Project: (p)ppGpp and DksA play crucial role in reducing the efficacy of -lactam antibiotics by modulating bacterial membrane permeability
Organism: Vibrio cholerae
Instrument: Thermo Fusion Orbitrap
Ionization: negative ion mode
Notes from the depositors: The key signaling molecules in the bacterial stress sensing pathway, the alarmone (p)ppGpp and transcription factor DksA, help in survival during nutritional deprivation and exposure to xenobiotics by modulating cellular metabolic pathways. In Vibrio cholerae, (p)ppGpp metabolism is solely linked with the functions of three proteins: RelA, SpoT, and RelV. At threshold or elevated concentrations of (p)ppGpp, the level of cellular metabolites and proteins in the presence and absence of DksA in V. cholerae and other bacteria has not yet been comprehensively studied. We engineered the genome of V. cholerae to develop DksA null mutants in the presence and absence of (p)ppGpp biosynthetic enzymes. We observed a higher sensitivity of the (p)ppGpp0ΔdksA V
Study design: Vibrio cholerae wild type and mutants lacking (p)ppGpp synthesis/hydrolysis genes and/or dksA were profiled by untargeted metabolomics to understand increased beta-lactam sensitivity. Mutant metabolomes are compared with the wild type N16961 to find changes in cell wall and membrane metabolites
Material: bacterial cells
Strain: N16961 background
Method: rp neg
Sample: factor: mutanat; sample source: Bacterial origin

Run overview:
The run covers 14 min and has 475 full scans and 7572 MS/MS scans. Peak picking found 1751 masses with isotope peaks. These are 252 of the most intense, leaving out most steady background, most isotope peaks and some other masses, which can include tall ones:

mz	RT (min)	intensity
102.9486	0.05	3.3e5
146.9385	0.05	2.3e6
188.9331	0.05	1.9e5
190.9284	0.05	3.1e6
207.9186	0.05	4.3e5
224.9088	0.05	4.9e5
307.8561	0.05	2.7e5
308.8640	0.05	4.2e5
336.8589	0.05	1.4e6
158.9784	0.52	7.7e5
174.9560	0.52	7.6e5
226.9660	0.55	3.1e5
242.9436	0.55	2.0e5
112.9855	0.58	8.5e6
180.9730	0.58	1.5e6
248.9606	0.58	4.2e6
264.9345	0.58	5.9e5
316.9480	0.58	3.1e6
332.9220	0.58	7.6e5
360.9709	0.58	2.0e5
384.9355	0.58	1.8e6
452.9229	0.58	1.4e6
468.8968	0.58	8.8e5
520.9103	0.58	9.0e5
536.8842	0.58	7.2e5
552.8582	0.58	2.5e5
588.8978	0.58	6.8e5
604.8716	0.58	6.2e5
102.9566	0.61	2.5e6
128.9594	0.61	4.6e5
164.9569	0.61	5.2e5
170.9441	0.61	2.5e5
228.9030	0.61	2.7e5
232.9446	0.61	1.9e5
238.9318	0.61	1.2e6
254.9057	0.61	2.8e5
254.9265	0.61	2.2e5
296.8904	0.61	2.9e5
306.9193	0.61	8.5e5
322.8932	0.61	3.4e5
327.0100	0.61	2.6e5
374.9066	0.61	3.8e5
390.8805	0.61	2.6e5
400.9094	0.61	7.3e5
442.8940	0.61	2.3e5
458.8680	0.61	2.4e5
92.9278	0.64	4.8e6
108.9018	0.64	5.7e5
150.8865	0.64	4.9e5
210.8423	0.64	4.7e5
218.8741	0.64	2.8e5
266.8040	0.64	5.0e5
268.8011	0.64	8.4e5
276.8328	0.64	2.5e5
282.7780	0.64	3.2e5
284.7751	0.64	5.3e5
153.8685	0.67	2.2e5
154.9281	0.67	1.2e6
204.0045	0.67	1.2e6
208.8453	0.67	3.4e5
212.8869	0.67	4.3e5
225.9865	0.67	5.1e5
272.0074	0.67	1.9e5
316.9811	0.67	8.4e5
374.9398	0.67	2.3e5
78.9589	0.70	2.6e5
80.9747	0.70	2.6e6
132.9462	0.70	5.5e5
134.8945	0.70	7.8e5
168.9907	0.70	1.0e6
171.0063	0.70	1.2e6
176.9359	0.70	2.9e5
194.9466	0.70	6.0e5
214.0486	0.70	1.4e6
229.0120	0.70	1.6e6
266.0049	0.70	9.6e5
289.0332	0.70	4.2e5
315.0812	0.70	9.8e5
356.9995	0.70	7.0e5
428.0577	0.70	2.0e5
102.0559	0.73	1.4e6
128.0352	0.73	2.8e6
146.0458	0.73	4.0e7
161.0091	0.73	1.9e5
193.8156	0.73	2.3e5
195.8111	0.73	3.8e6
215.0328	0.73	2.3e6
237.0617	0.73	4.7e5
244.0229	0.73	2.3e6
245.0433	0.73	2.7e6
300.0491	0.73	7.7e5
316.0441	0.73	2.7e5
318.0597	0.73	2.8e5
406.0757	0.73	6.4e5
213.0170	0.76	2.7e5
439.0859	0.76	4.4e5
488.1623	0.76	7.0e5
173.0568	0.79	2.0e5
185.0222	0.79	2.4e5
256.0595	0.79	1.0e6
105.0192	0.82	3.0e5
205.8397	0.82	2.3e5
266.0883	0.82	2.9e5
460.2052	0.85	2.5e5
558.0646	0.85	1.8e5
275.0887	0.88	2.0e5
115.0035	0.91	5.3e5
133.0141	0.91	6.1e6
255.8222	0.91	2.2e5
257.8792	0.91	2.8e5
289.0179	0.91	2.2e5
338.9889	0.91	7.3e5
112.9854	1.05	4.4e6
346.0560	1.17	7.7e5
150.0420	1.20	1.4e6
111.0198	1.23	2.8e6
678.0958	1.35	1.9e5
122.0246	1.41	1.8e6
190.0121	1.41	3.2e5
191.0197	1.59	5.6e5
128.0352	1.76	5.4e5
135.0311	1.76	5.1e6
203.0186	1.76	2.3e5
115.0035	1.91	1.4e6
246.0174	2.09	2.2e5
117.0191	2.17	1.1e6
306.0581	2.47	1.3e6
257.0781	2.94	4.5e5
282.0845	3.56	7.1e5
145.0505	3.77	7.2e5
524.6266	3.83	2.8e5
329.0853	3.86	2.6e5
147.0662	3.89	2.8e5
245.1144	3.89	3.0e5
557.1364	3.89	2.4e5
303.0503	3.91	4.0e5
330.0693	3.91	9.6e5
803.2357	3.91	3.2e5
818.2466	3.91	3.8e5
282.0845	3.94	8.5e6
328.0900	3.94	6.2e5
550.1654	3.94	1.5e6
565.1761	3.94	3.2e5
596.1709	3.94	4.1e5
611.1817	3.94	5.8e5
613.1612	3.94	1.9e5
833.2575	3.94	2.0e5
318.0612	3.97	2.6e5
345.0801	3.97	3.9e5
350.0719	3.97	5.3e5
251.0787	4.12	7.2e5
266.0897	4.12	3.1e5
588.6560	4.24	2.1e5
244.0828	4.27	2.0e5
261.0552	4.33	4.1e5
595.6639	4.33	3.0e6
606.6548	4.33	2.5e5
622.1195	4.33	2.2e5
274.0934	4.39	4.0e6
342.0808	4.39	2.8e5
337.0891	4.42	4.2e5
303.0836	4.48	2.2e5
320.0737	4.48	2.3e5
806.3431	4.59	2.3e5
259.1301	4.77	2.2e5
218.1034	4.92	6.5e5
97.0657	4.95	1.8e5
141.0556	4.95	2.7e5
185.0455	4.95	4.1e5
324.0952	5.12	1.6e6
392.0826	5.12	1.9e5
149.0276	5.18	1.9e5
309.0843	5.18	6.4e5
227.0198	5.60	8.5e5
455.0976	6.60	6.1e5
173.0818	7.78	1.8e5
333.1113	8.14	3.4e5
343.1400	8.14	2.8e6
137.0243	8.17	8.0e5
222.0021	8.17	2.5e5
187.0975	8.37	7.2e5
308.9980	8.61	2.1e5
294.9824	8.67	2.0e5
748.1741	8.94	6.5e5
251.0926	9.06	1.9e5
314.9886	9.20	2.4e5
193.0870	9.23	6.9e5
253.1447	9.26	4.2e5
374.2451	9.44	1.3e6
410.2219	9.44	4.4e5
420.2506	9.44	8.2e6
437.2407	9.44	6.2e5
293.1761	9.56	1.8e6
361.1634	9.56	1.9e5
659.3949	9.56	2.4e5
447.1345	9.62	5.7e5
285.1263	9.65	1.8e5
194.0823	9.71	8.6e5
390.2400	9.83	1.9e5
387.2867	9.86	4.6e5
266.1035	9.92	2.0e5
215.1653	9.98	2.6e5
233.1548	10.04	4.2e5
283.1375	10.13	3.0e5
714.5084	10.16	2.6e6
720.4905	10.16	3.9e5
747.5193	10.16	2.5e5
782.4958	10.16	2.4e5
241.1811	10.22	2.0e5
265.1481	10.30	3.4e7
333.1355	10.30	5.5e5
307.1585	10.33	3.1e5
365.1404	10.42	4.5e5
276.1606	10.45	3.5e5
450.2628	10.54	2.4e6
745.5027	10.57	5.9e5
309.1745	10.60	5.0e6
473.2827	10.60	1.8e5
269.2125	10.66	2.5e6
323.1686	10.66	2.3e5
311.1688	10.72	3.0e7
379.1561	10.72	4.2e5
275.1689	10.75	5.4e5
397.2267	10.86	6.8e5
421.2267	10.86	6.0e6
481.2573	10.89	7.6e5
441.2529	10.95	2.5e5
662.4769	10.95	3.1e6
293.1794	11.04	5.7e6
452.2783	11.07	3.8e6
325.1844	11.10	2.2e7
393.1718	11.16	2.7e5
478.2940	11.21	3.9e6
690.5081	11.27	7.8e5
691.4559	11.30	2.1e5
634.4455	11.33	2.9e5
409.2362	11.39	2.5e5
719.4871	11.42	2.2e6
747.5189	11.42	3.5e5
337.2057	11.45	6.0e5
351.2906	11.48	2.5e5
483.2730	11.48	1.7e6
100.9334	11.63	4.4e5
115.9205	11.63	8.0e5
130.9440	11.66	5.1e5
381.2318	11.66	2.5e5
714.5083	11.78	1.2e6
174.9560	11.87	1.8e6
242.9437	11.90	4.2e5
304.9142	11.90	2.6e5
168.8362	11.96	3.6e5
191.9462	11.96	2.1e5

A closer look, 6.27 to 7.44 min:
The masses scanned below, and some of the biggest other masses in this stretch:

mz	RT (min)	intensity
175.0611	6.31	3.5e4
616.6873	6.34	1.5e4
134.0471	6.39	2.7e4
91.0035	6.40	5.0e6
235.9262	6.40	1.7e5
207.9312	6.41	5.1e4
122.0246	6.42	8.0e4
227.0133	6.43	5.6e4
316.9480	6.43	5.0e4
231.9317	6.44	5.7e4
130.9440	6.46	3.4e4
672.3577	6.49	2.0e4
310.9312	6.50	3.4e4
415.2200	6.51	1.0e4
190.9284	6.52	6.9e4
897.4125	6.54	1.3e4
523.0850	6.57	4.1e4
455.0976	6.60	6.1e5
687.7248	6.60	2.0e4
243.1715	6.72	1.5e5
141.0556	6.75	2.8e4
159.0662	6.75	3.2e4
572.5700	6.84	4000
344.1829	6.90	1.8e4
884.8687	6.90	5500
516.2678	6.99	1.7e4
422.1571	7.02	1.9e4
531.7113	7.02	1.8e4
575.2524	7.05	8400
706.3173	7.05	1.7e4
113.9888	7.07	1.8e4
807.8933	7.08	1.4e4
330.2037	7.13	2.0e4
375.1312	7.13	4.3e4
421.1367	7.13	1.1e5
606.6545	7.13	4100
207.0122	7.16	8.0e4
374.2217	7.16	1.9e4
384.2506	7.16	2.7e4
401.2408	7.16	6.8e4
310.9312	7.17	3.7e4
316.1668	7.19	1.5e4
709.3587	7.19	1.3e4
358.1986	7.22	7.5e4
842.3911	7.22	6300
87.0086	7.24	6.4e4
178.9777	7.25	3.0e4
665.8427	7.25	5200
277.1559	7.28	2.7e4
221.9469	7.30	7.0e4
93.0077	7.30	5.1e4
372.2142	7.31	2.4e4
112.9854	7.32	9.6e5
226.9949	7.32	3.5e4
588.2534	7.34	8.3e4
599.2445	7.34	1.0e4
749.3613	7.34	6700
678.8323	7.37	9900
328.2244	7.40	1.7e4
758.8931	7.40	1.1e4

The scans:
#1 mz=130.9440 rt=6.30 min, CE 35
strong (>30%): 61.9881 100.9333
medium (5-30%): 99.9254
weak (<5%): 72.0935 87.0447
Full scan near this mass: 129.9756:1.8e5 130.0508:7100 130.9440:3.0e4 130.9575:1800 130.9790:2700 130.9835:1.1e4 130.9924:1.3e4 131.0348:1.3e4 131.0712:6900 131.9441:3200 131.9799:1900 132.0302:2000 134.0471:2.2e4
Likely inorganic or metal-containing ion. The spectrum may be mixed.

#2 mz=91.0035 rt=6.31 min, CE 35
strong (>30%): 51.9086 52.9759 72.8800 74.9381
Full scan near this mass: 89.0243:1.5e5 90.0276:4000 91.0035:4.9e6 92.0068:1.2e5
Likely inorganic or metal-containing ion.

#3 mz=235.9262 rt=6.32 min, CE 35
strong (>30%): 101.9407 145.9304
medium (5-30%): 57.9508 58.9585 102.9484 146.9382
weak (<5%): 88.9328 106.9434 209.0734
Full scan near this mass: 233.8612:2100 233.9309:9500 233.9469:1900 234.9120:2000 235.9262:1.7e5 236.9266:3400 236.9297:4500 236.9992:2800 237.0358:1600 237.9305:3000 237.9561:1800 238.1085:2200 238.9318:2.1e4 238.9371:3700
Likely inorganic or metal-containing ion.

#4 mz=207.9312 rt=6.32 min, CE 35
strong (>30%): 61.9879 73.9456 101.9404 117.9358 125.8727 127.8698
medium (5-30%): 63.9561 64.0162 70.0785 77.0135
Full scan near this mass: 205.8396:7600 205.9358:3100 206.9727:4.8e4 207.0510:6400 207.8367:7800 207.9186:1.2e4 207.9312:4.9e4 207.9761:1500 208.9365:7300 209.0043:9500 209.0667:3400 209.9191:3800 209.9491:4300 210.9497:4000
Likely inorganic or metal-containing ion.

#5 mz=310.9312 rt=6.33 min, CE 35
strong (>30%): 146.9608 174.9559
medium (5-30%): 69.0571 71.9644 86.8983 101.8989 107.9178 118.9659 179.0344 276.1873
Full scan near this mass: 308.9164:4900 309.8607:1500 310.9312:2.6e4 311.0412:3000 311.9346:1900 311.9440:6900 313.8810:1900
Likely inorganic or metal-containing ion.

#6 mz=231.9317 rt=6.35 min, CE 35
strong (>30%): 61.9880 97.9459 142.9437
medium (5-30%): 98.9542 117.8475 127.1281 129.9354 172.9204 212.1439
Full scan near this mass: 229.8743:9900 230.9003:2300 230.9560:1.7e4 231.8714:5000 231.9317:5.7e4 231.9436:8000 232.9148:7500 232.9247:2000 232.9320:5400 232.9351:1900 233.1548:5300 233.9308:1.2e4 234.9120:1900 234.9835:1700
Likely inorganic or metal-containing ion.

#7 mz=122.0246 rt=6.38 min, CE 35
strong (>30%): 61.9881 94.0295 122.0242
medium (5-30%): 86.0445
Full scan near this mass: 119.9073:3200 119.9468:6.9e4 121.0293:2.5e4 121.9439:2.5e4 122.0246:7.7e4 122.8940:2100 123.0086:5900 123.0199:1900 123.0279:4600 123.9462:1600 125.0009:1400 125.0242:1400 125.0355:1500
Best ion formula, uncertain: C6H4NO2-. This scan alone may not settle the call. Much of the strong signal is not assigned to this ion.

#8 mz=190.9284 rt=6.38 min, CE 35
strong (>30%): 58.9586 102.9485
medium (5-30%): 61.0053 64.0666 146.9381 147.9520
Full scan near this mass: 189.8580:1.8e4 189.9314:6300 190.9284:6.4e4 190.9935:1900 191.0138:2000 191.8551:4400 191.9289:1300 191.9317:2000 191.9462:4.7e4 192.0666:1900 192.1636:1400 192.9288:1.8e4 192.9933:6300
Likely inorganic or metal-containing ion.

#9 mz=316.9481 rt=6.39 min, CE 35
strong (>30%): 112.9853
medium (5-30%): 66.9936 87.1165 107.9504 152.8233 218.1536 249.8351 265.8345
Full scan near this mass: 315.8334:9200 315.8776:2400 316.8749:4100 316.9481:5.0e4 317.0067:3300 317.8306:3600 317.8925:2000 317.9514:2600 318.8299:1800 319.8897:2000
Likely inorganic or metal-containing ion.

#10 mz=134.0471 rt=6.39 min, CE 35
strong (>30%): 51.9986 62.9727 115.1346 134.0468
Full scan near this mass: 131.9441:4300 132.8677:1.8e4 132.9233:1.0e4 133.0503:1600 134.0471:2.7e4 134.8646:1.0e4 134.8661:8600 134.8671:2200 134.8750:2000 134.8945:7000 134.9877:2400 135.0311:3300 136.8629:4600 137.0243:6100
Best ion formula, uncertain: C5H4N5-. This scan alone may not settle the call. Much of the strong signal is not assigned to this ion.

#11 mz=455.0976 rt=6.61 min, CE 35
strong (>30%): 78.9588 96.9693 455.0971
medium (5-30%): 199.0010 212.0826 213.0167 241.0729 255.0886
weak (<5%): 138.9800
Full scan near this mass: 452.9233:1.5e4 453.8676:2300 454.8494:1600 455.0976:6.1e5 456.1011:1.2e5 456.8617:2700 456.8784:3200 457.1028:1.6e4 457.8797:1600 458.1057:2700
Neutral formula C17H21N4O9P ([M-H]-); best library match flavin mononucleotide, SMILES Oc1nc(=O)nc2n(CC(O)C(O)C(O)COP(=O)(O)O)c3cc(C)c(C)cc3nc1-2. (Flavin nucleotides).
Assigned peaks: 78.9588: O3P- metaphosphate; 96.9693: H2O4P- dihydrogen phosphate; 138.9800: C2H4O5P-; 199.0010: C4H8O7P- (piece *C(O)C(O)C(O)COP(=O)(O)O); 212.0826: C12H10N3O-; 213.0167: C5H10O7P- (piece *CC(O)C(O)C(O)COP(=O)(O)O); 241.0729: C12H9N4O2- (piece *n1c2nc(=O)nc(O)c-2nc2cc(C)c(C)cc21); 255.0886: C13H11N4O2- (piece *Cn1c2nc(=O)nc(O)c-2nc2cc(C)c(C)cc21); 455.0971: precursor

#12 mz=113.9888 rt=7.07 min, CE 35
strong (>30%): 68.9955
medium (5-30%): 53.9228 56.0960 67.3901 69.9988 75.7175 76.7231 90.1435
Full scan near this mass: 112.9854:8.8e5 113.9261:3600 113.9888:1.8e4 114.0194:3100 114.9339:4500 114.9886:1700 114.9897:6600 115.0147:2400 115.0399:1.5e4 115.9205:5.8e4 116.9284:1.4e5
Likely Trifluoroacetic acid, O=C(O)C(F)(F)F (C2HF3O2, [M-H]-). What was isolated is the M+1 isotope of that ion.

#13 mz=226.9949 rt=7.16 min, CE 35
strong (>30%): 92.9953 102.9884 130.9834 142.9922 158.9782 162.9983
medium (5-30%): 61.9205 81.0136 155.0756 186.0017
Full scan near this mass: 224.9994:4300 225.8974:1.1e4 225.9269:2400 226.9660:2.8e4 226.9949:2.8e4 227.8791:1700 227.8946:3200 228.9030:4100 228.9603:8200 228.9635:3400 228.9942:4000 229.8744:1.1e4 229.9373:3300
Best ion formula, uncertain: C5H2F7O2-. The call may need more than this one scan. Much of the strong signal is not assigned to this ion. The spectrum may be mixed.

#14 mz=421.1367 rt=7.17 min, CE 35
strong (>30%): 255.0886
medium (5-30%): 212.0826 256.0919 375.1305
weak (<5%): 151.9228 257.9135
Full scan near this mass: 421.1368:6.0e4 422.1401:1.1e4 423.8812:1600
Composition C18H21N4O8-; not identified further. Class: Pteridines and derivatives.
Assigned peaks: 212.0826: C12H10N3O-; 255.0886: C13H11N4O2-; 375.1305: C17H19N4O6- loss of CH2O2

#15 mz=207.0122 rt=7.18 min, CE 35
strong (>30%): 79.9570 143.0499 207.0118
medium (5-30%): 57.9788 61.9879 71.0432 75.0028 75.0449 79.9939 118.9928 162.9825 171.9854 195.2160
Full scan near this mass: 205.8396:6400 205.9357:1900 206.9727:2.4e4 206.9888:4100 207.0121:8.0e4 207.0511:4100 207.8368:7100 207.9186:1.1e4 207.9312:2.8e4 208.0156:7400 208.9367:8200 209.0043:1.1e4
Composition C10H7O3S-; not identified further. Class: Naphthalenes.
Assigned peaks: 143.0499: C10H7O- loss of O2S; 207.0118: precursor

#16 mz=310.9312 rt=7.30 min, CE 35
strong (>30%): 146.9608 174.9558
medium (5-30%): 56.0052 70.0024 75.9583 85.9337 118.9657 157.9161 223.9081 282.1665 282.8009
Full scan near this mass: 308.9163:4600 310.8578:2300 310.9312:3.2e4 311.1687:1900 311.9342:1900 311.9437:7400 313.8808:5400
Likely inorganic or metal-containing ion.

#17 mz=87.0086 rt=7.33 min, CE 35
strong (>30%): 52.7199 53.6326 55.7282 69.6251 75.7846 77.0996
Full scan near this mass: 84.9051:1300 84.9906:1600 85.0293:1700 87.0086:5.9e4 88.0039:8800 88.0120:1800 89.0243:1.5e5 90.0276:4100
Best ion formula, uncertain: C3H3O3-. Possibly formed in the source. Much of the strong signal is not assigned to this ion.

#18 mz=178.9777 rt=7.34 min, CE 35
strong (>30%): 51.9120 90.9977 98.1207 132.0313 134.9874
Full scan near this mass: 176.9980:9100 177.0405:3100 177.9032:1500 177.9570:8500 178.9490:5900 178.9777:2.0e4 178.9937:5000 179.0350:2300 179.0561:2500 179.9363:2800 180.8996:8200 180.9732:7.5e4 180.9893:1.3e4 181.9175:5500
Likely inorganic or metal-containing ion. This scan alone may not settle the call.

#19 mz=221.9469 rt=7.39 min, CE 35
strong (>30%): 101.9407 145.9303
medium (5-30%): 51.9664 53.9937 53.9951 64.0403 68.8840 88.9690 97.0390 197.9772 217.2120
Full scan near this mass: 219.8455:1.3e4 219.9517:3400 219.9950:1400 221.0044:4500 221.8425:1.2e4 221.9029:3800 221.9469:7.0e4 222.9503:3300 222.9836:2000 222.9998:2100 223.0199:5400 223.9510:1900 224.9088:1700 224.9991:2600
Likely metal adduct ion.

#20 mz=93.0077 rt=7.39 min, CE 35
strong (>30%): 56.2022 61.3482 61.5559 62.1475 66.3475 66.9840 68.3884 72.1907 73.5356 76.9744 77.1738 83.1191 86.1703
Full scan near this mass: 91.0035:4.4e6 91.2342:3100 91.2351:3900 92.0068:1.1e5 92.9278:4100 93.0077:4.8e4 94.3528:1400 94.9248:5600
Likely inorganic or metal-containing ion. This scan alone may not settle the call.

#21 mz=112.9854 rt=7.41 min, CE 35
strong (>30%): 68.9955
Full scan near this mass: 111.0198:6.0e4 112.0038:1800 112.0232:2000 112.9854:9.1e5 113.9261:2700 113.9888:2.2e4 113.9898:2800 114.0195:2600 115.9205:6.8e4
[M-H]- of C2HF3O2; best candidate, uncertain: Trifluoroacetic acid, O=C(O)C(F)(F)F.
Possible structures for C2HF3O2 [M-H]- (probability): Trifluoroacetic acid, O=C(O)C(F)(F)F: 0.56; not listed: 0.44
Assigned peaks: 68.9955: CF3- loss of CO2

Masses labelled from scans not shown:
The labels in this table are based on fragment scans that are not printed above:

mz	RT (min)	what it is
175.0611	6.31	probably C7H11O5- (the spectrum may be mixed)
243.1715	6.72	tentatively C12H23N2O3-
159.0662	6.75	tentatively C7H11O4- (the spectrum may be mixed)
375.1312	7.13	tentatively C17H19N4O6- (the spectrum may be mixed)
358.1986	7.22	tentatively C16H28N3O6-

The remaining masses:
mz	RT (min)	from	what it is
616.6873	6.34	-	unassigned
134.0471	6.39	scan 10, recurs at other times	tentatively C5H4N5- (the spectrum may be mixed) (perhaps background, or a peak's tail)
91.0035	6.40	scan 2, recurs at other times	probably an inorganic or metal-containing ion (perhaps background, or a peak's tail)
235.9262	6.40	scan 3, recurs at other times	probably an inorganic or metal-containing ion (perhaps background, or a peak's tail)
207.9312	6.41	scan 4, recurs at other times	probably an inorganic or metal-containing ion (perhaps background, or a peak's tail)
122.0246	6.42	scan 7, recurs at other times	tentatively C6H4NO2- (the spectrum may be mixed) (perhaps background, or a peak's tail)
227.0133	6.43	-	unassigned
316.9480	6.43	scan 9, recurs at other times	probably an inorganic or metal-containing ion (perhaps background, or a peak's tail)
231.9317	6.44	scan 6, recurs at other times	probably an inorganic or metal-containing ion (perhaps background, or a peak's tail)
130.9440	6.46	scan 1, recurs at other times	probably an inorganic or metal-containing ion (perhaps background, or a peak's tail)
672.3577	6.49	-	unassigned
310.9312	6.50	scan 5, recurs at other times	probably an inorganic or metal-containing ion (perhaps background, or a peak's tail)
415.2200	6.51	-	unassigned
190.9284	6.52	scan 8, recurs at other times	probably an inorganic or metal-containing ion (perhaps background, or a peak's tail)
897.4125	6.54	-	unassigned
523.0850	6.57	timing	probably [M-H+HCOONa]- of the molecule that gives 455.0976 (putatively flavin mononucleotide)
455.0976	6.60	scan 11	putatively flavin mononucleotide, C17H21N4O9P [M-H]-
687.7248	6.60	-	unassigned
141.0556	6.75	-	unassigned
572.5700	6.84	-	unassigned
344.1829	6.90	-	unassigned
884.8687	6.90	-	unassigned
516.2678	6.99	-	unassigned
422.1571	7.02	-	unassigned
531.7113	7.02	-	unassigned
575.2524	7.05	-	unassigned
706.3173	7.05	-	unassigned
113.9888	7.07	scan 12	perhaps an isotope peak of C2F3O2-
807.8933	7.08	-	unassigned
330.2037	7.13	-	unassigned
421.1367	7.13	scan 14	C18H21N4O8-
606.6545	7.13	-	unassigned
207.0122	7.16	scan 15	C10H7O3S-
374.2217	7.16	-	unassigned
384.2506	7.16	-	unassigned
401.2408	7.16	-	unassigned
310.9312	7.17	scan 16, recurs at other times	probably an inorganic or metal-containing ion (perhaps background, or a peak's tail)
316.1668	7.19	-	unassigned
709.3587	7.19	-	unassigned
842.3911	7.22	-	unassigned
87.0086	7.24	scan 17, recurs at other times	tentatively C3H3O3- (the spectrum may be mixed) (perhaps background, or a peak's tail)
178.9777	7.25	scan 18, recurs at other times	probably an inorganic or metal-containing ion (perhaps background, or a peak's tail)
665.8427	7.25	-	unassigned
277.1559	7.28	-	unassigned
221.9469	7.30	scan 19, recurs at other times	probably a metal adduct ion (perhaps background, or a peak's tail)
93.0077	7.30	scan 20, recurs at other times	probably an inorganic or metal-containing ion (perhaps background, or a peak's tail)
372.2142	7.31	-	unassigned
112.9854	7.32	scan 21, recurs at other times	tentatively Trifluoroacetic acid, C2HF3O2 [M-H]-, usually a lab contaminant (perhaps background, or a peak's tail)
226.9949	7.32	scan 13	tentatively C5H2F7O2- (the spectrum may be mixed)
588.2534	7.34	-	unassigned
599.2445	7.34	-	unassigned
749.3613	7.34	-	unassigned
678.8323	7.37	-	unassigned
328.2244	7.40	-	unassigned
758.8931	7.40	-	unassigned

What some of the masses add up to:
- At 6.60 min, 2 masses probably come from one molecule, putatively flavin mononucleotide (C17H21N4O9P): 455.0976 [M-H]- and 523.0850 [M-H+HCOONa]-.